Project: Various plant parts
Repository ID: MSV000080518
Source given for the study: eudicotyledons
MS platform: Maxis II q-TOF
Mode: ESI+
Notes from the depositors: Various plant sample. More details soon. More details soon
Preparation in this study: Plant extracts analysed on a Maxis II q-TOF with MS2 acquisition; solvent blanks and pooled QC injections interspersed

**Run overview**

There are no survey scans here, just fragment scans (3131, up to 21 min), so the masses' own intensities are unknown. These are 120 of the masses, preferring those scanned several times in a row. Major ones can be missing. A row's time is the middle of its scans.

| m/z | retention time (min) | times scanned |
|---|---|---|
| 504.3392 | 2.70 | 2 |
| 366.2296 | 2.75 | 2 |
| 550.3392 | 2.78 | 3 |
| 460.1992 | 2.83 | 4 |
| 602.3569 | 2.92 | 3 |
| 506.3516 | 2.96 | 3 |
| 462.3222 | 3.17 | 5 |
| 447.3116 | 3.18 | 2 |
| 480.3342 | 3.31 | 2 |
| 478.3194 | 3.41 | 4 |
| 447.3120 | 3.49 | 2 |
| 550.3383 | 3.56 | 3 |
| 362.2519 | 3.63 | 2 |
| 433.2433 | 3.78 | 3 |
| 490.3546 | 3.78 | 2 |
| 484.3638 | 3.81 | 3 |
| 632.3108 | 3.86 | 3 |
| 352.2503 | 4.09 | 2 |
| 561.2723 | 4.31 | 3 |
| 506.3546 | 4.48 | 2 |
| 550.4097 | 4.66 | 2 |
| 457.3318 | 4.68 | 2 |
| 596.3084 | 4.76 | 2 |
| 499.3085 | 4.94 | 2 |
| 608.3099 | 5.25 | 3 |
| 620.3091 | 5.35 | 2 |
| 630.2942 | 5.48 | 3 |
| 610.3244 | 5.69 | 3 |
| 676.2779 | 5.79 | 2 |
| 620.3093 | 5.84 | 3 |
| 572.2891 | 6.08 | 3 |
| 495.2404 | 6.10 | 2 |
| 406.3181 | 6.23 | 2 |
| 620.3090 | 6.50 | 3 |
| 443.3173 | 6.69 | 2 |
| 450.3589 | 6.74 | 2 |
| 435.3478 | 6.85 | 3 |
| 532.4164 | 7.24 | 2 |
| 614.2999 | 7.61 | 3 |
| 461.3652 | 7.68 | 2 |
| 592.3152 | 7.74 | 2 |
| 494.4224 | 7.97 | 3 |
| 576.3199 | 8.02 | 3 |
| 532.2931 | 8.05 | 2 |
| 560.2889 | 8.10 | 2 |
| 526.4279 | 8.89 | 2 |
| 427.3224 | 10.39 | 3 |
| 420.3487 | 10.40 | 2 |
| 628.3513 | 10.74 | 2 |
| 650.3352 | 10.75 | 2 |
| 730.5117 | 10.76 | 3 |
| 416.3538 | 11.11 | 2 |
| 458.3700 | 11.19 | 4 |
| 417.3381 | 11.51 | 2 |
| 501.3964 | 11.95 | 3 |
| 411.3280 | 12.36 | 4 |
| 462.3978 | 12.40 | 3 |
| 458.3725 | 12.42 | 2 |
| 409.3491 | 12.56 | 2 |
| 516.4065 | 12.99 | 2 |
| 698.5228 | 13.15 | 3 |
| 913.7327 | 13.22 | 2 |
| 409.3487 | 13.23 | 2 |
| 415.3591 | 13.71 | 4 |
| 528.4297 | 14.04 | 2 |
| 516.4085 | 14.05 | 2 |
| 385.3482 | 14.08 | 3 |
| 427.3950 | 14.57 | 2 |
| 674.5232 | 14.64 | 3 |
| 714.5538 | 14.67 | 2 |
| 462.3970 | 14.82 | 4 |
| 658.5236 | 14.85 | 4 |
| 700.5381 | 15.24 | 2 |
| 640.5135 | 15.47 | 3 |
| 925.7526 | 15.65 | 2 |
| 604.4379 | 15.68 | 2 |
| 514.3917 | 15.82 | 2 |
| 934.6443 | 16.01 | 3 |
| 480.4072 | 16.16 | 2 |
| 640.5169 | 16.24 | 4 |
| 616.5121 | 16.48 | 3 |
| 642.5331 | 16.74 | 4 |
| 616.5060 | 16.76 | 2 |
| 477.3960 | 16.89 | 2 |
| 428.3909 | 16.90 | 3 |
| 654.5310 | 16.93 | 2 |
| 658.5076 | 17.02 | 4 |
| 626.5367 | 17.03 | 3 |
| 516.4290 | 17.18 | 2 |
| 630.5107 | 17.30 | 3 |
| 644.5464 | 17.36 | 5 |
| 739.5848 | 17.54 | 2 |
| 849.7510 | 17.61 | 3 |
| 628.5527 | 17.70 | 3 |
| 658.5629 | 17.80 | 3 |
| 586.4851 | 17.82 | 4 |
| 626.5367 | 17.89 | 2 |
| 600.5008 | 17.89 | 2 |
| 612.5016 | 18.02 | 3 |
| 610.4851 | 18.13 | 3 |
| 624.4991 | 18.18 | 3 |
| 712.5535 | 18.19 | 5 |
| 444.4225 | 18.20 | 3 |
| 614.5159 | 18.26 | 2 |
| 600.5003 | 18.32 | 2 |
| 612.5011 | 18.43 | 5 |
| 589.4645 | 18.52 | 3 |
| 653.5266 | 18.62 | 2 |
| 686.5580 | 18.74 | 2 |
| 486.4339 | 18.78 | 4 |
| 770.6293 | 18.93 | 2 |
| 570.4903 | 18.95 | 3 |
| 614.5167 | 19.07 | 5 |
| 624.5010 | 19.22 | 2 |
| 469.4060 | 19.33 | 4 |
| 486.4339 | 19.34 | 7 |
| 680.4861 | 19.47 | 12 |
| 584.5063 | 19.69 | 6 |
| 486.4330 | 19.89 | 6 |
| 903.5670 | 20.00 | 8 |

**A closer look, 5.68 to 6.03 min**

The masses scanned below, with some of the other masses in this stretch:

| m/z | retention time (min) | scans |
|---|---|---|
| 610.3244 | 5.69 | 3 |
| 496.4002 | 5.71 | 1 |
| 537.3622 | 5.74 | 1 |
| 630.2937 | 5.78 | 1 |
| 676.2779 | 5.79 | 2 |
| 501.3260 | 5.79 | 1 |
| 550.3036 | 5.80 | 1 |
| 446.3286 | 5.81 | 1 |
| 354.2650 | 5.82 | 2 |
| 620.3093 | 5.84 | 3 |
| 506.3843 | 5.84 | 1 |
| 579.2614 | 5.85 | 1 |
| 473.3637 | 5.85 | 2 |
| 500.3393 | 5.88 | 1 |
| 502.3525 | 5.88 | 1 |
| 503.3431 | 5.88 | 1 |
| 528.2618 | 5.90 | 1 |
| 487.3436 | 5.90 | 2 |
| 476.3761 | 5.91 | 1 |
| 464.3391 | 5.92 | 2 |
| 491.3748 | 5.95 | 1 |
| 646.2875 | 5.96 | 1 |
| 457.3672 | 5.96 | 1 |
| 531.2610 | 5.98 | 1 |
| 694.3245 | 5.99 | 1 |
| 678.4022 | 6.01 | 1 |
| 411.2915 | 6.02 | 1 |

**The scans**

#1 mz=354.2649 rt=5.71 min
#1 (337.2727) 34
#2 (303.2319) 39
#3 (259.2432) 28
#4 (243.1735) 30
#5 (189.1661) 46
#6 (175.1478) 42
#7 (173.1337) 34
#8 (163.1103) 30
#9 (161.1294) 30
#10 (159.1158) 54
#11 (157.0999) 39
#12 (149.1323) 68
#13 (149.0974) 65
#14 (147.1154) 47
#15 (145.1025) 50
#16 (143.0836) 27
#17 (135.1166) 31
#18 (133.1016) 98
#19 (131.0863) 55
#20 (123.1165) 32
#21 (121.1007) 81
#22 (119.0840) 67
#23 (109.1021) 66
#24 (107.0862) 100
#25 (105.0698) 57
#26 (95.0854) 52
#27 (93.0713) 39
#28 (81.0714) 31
C20H36NO4+; most likely C20H32O4 as [M+NH4]+. No structure assigned. Estimated probability 0.81.
Peaks:
259.2432 C19H31+ (loss of CH5NO4)
243.1735 C17H23O+
131.0863 C10H11+
109.1021 C8H13+
107.0862 C8H11+
105.0698 C8H9+
95.0854 C7H11+

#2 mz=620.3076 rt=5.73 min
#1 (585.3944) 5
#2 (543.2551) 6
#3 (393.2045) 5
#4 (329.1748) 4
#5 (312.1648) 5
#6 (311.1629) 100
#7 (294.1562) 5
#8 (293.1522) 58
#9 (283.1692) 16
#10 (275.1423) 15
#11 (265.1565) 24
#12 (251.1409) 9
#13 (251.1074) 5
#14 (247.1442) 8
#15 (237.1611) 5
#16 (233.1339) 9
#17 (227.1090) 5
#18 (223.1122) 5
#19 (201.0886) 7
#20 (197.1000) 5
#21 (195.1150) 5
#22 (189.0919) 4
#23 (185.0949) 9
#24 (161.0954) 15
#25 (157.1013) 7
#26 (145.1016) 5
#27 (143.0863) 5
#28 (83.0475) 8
C32H46NO11+; most likely C32H42O11 as [M+NH4]+. No structure assigned. Estimated probability 0.95.
Peaks:
393.2045 C25H29O4+
329.1748 C20H25O4+
311.1629 C20H23O3+
293.1522 C20H21O2+
283.1692 C19H23O2+
275.1423 C20H19O+
251.1074 C17H15O2+
233.1339 C18H17+
223.1122 C16H15O+
189.0919 C12H13O2+
185.0949 C13H13O+
161.0954 C11H13O+
157.1013 C12H13+
145.1016 C11H13+
143.0863 C11H11+

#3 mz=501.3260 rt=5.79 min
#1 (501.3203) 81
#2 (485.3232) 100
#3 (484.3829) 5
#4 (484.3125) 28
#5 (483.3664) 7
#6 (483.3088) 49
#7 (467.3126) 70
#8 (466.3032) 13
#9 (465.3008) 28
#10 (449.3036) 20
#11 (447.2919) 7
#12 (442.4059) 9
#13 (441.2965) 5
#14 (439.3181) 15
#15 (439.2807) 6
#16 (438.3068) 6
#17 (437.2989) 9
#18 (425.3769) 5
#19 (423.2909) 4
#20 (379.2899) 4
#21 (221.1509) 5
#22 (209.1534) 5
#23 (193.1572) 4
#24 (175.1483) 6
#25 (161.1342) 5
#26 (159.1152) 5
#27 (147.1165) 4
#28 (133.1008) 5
Tentative composition C30H45O6+. A better scan would help confirm this.

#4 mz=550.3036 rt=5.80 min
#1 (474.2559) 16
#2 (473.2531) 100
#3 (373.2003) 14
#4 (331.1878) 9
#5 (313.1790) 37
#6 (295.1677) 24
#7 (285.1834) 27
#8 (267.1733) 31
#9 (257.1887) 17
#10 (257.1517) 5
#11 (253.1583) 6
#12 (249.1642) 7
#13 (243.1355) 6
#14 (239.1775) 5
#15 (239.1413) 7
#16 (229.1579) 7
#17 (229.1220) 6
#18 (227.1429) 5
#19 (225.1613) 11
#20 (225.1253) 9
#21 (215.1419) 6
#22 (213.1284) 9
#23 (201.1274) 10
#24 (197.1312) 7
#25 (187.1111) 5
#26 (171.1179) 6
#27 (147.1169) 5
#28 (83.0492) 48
Tentatively CC=C(C)C(=O)OC1C(C)=CC23OC2(CC(C)C3OC(C)=O)C(=O)C(C)C(OC(C)=O)C2C(C1O)C2(C)C or a related isomer (C29H40O9, [M+NH4]+). Estimated probability 0.51.
Peaks:
473.2531 C27H37O7+ (loss of C2H7NO2)
373.2003 C22H29O5+
313.1790 C20H25O3+
295.1677 C20H23O2+
285.1834 C19H25O2+
267.1733 C19H23O+
257.1887 C18H25O+
253.1583 C18H21O+
249.1642 C19H21+
229.1579 C16H21O+
229.1220 C15H17O2+
227.1429 C16H19O+
215.1419 C15H19O+
213.1284 C15H17O+
201.1274 C14H17O+
187.1111 C13H15O+
147.1169 C11H15+
83.0492 C5H7O+

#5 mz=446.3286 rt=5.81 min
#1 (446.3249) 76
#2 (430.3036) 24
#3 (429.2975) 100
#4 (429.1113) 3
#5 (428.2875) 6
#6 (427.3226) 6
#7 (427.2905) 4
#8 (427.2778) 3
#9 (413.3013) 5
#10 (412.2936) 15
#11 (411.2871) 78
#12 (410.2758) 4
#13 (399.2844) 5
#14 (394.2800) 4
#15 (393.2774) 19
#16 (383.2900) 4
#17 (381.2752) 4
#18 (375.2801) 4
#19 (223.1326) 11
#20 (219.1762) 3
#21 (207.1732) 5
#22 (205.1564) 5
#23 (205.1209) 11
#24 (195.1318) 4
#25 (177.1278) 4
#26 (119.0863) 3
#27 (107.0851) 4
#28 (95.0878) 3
C27H44NO4+; most likely C27H40O4 as [M+NH4]+. No structure assigned. A better scan would help confirm this. Estimated probability 0.88.
Peaks:
446.3249 C27H44NO4+ precursor
429.2975 C27H41O4+ (loss of NH3)
411.2871 C27H39O3+ (loss of H2O + NH3)
393.2774 C27H37O2+ (loss of 2 H2O + NH3)
223.1326 C13H19O3+
207.1732 C14H23O+
177.1278 C12H17O+

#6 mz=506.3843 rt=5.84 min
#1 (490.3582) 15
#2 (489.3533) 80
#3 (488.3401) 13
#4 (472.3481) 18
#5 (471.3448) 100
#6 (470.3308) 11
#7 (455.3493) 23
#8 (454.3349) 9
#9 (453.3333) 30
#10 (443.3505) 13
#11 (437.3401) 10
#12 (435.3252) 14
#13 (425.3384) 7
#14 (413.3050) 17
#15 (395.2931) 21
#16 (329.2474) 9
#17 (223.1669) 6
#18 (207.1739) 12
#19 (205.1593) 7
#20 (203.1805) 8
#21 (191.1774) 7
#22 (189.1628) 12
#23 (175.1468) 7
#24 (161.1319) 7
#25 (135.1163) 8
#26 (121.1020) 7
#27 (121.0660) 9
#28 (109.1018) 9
Tentative composition C30H52NO5+. Estimated probability 0.75.
Peaks:
471.3448 C30H47O4+ (loss of H2O + NH3)
443.3505 C29H47O3+ (loss of CH5NO2)
435.3252 C30H43O2+
413.3050 C27H41O3+
395.2931 C27H39O2+
329.2474 C22H33O2+
207.1739 C14H23O+
205.1593 C14H21O+
109.1018 C8H13+

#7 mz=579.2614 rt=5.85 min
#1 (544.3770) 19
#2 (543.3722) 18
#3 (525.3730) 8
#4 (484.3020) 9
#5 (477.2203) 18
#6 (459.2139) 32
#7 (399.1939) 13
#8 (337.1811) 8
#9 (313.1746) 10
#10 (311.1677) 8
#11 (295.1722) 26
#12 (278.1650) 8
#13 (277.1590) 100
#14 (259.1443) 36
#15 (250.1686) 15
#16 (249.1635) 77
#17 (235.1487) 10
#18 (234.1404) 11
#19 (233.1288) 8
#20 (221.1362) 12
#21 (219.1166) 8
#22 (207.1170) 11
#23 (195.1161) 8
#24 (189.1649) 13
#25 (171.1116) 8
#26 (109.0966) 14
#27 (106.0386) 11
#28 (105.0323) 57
Ion formula C33H39O9+; adduct and structure open. Estimated probability 0.97.
Peaks:
459.2139 C29H31O5+
399.1939 C27H27O3+
337.1811 C22H25O3+
277.1590 C20H21O+
249.1635 C19H21+
235.1487 C18H19+
234.1404 C18H18+•
219.1166 C17H15+
207.1170 C16H15+
195.1161 C15H15+

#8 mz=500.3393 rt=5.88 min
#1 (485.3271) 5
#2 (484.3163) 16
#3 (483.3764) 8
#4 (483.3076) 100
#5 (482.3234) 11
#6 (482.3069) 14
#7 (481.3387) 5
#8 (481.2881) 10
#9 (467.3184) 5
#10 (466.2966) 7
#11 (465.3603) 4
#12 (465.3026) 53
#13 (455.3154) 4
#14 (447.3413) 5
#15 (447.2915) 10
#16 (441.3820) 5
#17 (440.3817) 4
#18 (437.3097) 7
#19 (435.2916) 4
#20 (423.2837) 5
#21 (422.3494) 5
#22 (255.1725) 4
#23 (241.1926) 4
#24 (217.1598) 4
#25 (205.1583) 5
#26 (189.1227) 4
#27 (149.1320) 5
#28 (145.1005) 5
Low-mass fragments fit 145.1005 C11H13+. Formula candidates: C30H46NO5+, score 0.44. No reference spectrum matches.

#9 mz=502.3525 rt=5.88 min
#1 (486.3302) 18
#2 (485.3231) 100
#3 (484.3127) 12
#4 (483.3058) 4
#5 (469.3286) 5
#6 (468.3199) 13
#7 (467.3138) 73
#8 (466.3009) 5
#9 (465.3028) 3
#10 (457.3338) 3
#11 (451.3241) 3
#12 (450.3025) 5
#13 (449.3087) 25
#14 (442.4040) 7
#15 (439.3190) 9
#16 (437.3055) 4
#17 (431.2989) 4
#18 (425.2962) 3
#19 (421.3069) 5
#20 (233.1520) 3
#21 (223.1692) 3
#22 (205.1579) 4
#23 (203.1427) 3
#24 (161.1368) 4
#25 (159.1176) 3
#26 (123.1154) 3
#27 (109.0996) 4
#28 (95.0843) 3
C30H48NO5+; most likely C30H44O5 as [M+NH4]+. No structure assigned.

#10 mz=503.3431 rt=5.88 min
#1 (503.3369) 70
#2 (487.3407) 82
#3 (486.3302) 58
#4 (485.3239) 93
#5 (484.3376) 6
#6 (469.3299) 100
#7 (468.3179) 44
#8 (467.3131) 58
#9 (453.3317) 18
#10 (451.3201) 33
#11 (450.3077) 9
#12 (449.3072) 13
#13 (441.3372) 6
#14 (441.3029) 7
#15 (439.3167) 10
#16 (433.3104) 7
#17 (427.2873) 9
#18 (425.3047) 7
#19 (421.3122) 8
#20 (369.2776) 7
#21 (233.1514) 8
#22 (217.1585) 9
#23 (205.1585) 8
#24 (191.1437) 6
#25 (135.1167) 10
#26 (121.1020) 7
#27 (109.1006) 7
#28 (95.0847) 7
Mass differences fit 3 H2O to 449.3072. Low-mass fragments fit 109.1006 C8H13+, 95.0847 C7H11+. Formula: undetermined. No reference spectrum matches.

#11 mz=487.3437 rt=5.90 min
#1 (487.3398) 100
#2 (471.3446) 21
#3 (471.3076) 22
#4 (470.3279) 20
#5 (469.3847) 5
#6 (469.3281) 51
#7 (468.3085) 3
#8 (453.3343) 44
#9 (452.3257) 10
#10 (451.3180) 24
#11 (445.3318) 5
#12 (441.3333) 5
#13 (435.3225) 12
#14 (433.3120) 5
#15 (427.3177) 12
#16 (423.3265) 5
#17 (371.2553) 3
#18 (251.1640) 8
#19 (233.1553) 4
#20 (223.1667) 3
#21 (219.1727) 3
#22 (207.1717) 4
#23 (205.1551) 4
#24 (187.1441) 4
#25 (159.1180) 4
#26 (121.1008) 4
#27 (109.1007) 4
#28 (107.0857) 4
Ion formula C30H47O5+; adduct and structure open.

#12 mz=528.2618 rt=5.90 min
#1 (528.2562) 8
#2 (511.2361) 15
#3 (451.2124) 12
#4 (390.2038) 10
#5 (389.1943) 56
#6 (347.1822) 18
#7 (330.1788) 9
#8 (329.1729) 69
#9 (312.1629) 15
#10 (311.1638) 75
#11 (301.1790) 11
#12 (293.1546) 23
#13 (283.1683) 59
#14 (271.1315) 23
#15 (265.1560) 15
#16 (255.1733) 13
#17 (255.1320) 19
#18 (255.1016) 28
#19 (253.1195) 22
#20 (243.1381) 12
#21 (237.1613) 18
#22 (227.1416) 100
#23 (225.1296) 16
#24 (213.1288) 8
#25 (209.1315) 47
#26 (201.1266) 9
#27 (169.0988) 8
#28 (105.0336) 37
Tentative composition C29H38NO8+. Estimated probability 0.62.
Peaks:
528.2562 C29H38NO8+ precursor
451.2124 C27H31O6+ (loss of C2H7NO2)
389.1943 C22H29O6+
329.1729 C20H25O4+
311.1638 C20H23O3+
301.1790 C19H25O3+
293.1546 C20H21O2+
283.1683 C19H23O2+
271.1315 C17H19O3+
255.1733 C18H23O+
255.1016 C16H15O3+
243.1381 C16H19O2+
227.1416 C16H19O+
209.1315 C16H17+
201.1266 C14H17O+
105.0336 C7H5O+

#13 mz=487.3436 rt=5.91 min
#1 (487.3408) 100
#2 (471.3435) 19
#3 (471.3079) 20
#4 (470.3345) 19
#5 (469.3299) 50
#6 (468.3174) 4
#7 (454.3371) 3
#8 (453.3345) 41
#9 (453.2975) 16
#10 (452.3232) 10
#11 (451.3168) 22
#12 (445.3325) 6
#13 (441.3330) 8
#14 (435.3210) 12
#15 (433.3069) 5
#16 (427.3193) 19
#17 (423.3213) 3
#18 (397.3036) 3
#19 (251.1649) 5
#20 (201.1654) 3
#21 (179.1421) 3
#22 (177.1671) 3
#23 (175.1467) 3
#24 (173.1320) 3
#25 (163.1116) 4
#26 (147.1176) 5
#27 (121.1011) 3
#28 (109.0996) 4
Ion formula C30H47O5+; adduct and structure open.

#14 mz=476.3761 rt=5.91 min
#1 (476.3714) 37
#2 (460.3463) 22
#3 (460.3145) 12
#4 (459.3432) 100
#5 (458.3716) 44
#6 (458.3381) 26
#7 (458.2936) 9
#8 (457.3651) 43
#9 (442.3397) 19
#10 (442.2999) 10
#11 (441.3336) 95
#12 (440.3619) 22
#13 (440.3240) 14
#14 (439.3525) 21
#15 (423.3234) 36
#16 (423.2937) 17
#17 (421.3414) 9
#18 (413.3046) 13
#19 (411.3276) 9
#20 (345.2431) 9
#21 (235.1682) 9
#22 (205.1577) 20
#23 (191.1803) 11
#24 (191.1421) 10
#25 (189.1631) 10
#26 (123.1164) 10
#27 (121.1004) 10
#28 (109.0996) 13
C29H50NO4+; most likely C29H46O4 as [M+NH4]+. No structure assigned.

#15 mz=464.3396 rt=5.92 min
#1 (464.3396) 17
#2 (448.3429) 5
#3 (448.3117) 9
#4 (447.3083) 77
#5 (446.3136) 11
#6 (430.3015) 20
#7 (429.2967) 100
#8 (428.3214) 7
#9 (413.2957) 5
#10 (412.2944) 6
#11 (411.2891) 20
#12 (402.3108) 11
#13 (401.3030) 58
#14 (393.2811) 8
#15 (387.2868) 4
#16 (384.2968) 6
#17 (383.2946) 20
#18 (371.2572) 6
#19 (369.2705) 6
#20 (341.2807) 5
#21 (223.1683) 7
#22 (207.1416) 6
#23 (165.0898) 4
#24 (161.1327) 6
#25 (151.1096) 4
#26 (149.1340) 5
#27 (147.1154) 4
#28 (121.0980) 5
C27H46NO5+; most likely C27H42O5 as [M+NH4]+. No structure assigned. Estimated probability 0.86.
Peaks:
464.3396 C27H46NO5+ precursor
447.3083 C27H43O5+ (loss of NH3)
411.2891 C27H39O3+ (loss of 2 H2O + NH3)
402.3108 C26H42O3+•
401.3030 C26H41O3+ (loss of CH5NO2)
393.2811 C27H37O2+
383.2946 C26H39O2+
371.2572 C24H35O3+
223.1683 C14H23O2+

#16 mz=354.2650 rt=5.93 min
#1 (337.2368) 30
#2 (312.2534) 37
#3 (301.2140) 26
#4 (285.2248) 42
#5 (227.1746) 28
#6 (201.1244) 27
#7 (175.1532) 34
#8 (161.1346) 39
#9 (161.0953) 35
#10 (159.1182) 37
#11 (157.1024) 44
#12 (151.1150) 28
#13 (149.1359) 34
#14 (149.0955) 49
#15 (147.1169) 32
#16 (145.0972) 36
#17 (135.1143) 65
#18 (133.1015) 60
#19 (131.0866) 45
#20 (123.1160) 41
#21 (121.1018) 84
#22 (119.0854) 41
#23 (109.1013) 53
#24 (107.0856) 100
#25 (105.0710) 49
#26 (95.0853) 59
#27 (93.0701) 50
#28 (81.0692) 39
Mass differences fit NH3 to 337.2368, C2H2O to 312.2534. Low-mass fragments fit 147.1169 C11H15+, 145.0972 C6H13N2O2+, 119.0854 C9H11+, 109.1013 C8H13+, 107.0856 C8H11+, 95.0853 C7H11+, 93.0701 C7H9+, 81.0692 C6H9+. Formula: undetermined. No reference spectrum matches.

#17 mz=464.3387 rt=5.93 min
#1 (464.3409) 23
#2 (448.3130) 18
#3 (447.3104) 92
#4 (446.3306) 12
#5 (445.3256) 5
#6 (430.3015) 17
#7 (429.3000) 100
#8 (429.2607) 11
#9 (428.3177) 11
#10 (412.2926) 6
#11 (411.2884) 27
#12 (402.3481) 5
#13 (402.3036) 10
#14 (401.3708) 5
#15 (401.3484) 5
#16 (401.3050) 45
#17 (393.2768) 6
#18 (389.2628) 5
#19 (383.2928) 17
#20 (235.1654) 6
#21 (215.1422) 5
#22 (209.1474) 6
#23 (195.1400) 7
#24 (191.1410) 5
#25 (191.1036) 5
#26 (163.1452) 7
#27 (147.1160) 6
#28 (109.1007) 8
C27H46NO5+; most likely C27H42O5 as [M+NH4]+. No structure assigned. Estimated probability 0.86.
Peaks:
464.3409 C27H46NO5+ precursor
447.3104 C27H43O5+ (loss of NH3)
429.3000 C27H41O4+ (loss of H2O + NH3)
428.3177 C27H42NO3+ (loss of 2 H2O)
411.2884 C27H39O3+ (loss of 2 H2O + NH3)
401.3050 C26H41O3+ (loss of CH5NO2)
393.2768 C27H37O2+
383.2928 C26H39O2+
215.1422 C15H19O+
147.1160 C11H15+
109.1007 C8H13+

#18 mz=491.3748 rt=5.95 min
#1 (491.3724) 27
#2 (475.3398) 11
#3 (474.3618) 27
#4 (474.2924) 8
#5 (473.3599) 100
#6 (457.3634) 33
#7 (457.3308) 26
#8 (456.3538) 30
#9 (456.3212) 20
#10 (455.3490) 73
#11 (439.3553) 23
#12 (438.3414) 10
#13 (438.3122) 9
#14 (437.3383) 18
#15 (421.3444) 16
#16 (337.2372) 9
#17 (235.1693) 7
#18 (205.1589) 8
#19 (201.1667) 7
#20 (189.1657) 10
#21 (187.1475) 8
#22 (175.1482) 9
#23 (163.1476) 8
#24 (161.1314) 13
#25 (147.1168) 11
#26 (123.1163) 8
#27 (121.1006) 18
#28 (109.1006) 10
Tentative composition C30H51O5+.

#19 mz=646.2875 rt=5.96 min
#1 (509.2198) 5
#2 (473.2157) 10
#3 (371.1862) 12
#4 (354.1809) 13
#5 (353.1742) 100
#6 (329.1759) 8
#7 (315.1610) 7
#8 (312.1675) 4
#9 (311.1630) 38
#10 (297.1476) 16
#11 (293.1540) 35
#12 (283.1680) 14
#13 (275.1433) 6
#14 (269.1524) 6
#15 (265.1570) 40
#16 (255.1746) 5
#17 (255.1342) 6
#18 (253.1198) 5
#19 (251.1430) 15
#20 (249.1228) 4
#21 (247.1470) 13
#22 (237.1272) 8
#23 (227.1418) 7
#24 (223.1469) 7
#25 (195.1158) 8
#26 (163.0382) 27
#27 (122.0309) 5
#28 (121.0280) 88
Tentative composition C33H44NO12+. Estimated probability 0.81.
Peaks:
473.2157 C26H33O8+
371.1862 C22H27O5+
354.1809 C22H26O4+•
353.1742 C22H25O4+
329.1759 C20H25O4+
311.1630 C20H23O3+
297.1476 C19H21O3+
293.1540 C20H21O2+
283.1680 C19H23O2+
275.1433 C20H19O+
269.1524 C18H21O2+
255.1746 C18H23O+
251.1430 C18H19O+
247.1470 C19H19+
237.1272 C17H17O+
227.1418 C16H19O+
223.1469 C17H19+
195.1158 C15H15+
163.0382 C9H7O3+
121.0280 C7H5O2+

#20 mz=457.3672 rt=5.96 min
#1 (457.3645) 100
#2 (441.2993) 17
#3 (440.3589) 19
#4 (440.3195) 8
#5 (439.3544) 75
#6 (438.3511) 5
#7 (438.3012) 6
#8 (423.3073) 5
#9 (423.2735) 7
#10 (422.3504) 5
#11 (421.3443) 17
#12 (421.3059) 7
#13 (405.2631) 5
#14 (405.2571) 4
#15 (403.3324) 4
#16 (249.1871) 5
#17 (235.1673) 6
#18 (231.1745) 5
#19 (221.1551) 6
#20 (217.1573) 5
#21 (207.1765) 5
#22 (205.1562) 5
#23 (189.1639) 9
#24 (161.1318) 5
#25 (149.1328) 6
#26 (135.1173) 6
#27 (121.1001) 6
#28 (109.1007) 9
C30H49O3+; most likely C30H48O3 as [M+H]+. No structure assigned. A better scan would help confirm this. Estimated probability 0.78.
Peaks:
457.3645 C30H49O3+ precursor
439.3544 C30H47O2+ (loss of H2O)
421.3443 C30H45O+ (loss of 2 H2O)
231.1745 C16H23O+
109.1007 C8H13+

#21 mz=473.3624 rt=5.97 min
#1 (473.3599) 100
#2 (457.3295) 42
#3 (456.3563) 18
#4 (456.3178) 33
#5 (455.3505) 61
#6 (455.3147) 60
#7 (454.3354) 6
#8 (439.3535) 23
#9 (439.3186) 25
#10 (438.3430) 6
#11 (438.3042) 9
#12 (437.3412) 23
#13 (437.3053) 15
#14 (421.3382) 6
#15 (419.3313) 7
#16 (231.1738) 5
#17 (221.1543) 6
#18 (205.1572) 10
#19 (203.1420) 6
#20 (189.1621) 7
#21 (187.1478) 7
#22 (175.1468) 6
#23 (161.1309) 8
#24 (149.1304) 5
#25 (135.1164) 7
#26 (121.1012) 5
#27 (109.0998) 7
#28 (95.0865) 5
Ion formula C30H49O4+; adduct and structure open. A better scan would help confirm this.

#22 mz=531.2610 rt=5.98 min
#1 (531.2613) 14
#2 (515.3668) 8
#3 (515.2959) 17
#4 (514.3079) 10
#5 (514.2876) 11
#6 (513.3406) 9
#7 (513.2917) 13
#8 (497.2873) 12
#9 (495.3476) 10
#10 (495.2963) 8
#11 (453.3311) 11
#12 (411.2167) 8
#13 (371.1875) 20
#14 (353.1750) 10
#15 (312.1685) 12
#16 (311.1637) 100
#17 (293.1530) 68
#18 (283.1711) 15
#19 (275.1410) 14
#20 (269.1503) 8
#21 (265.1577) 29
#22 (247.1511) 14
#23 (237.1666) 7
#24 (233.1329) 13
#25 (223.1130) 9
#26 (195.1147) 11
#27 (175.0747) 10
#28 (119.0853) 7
Ion formula C29H39O9+; adduct and structure open. Estimated probability 0.95.
Candidates for C29H40O10 [M+H-H2O]+, with the chance of each:
Ajugamarin A 1, CC=C(C)C(=O)OC1CCC2(CO2)C2(COC(C)=O)C(OC(C)=O)CC(C)C(C)(CC(O)C3=CC(=O)OC3)C12: 0.13
other: 0.87
Peaks:
531.2613 C29H39O9+ precursor
411.2167 C25H31O5+
371.1875 C22H27O5+
353.1750 C22H25O4+
311.1637 C20H23O3+
293.1530 C20H21O2+
265.1577 C19H21O+
233.1329 C18H17+
223.1130 C16H15O+
175.0747 C11H11O2+
119.0853 C9H11+

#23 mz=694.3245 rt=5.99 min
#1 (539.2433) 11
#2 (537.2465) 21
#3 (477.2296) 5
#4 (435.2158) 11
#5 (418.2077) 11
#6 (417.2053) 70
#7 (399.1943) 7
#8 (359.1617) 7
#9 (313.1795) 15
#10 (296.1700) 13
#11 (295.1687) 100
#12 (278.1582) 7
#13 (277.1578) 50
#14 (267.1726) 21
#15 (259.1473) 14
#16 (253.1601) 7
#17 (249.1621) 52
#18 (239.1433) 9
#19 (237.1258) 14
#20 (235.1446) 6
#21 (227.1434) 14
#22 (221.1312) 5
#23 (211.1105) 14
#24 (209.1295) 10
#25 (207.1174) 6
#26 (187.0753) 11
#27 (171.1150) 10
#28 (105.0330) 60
C38H48NO11+; most likely C38H44O11 as [M+NH4]+. No structure assigned. Estimated probability 0.79.
Candidates for C38H44O11 [M+NH4]+, with the chance of each:
orthosiphol B, C=CC1(C)CC(OC(=O)c2ccccc2)C2C(O)(C1=O)C(OC(C)=O)CC1C(C)(C)C(OC(C)=O)C(O)C(OC(=O)c3ccccc3)C12C: 0.15
orthosiphol A, C=CC1(C)CC(OC(=O)c2ccccc2)C2C(O)(C1=O)C(OC(C)=O)CC1C(C)(C)C(O)C(OC(C)=O)C(OC(=O)c3ccccc3)C12C: 0.10
C=CC1(C)CC(OC(=O)c2ccccc2)C2C(O)(C1=O)C(OC(C)=O)CC1C(C)(C)C(O)C(OC(=O)c3ccccc3)C(OC(C)=O)C12C: 0.05
other: 0.70
Peaks:
537.2465 C31H37O8+
477.2296 C29H33O6+
435.2158 C27H31O5+
417.2053 C27H29O4+
399.1943 C27H27O3+
313.1795 C20H25O3+
295.1687 C20H23O2+
278.1582 C12H24NO6+
277.1578 C20H21O+
259.1473 C20H19+
253.1601 C18H21O+
239.1433 C17H19O+
227.1434 C16H19O+
221.1312 C17H17+
211.1105 C15H15O+
207.1174 C16H15+
187.0753 C12H11O2+
105.0330 C7H5O+

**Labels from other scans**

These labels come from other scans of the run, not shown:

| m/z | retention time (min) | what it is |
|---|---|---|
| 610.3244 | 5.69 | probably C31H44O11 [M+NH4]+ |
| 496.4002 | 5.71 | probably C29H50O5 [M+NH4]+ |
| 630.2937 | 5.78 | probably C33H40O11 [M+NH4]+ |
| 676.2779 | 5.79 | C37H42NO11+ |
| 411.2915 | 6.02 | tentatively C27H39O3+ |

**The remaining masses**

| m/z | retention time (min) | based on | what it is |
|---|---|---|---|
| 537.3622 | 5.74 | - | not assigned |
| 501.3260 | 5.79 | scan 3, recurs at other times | tentatively C30H45O6+ (perhaps background, or a peak's tail) |
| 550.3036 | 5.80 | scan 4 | tentatively CC=C(C)C(=O)OC1C(C)=CC23OC2(CC(C)C3OC(C)=O)C(=O)C(C)C(OC(C)=O)C2C(C1O)C2(C)C or an isomer, C29H40O9 [M+NH4]+ |
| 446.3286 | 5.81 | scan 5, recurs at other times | probably C27H40O4 [M+NH4]+ (perhaps background, or a peak's tail) |
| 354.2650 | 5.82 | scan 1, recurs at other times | probably C20H32O4 [M+NH4]+ (perhaps background, or a peak's tail) |
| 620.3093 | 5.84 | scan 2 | probably C32H42O11 [M+NH4]+ |
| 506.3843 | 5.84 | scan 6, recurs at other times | tentatively C30H52NO5+ (perhaps background, or a peak's tail) |
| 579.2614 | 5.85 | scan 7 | C33H39O9+ |
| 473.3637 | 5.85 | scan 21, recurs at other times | probably C30H49O4+ (perhaps background, or a peak's tail) |
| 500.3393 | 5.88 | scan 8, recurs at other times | not assigned (perhaps background, or a peak's tail) |
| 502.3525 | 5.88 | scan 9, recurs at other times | probably C30H44O5 [M+NH4]+ (perhaps background, or a peak's tail) |
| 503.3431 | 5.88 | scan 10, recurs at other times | not assigned (perhaps background, or a peak's tail) |
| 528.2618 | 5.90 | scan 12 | tentatively C29H38NO8+ |
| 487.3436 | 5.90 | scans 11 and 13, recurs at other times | probably C30H47O5+ (perhaps background, or a peak's tail) |
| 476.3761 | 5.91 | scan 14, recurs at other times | probably C29H46O4 [M+NH4]+ (perhaps background, or a peak's tail) |
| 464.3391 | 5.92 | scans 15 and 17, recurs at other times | probably C27H42O5 [M+NH4]+ (perhaps background, or a peak's tail) |
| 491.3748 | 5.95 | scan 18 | tentatively C30H51O5+ |
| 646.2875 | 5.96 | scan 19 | tentatively C33H44NO12+ |
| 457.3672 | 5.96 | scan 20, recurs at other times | probably C30H48O3 [M+H]+ (perhaps background, or a peak's tail) |
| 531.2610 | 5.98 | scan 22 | C29H39O9+ |
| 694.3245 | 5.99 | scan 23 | probably C38H44O11 [M+NH4]+ |
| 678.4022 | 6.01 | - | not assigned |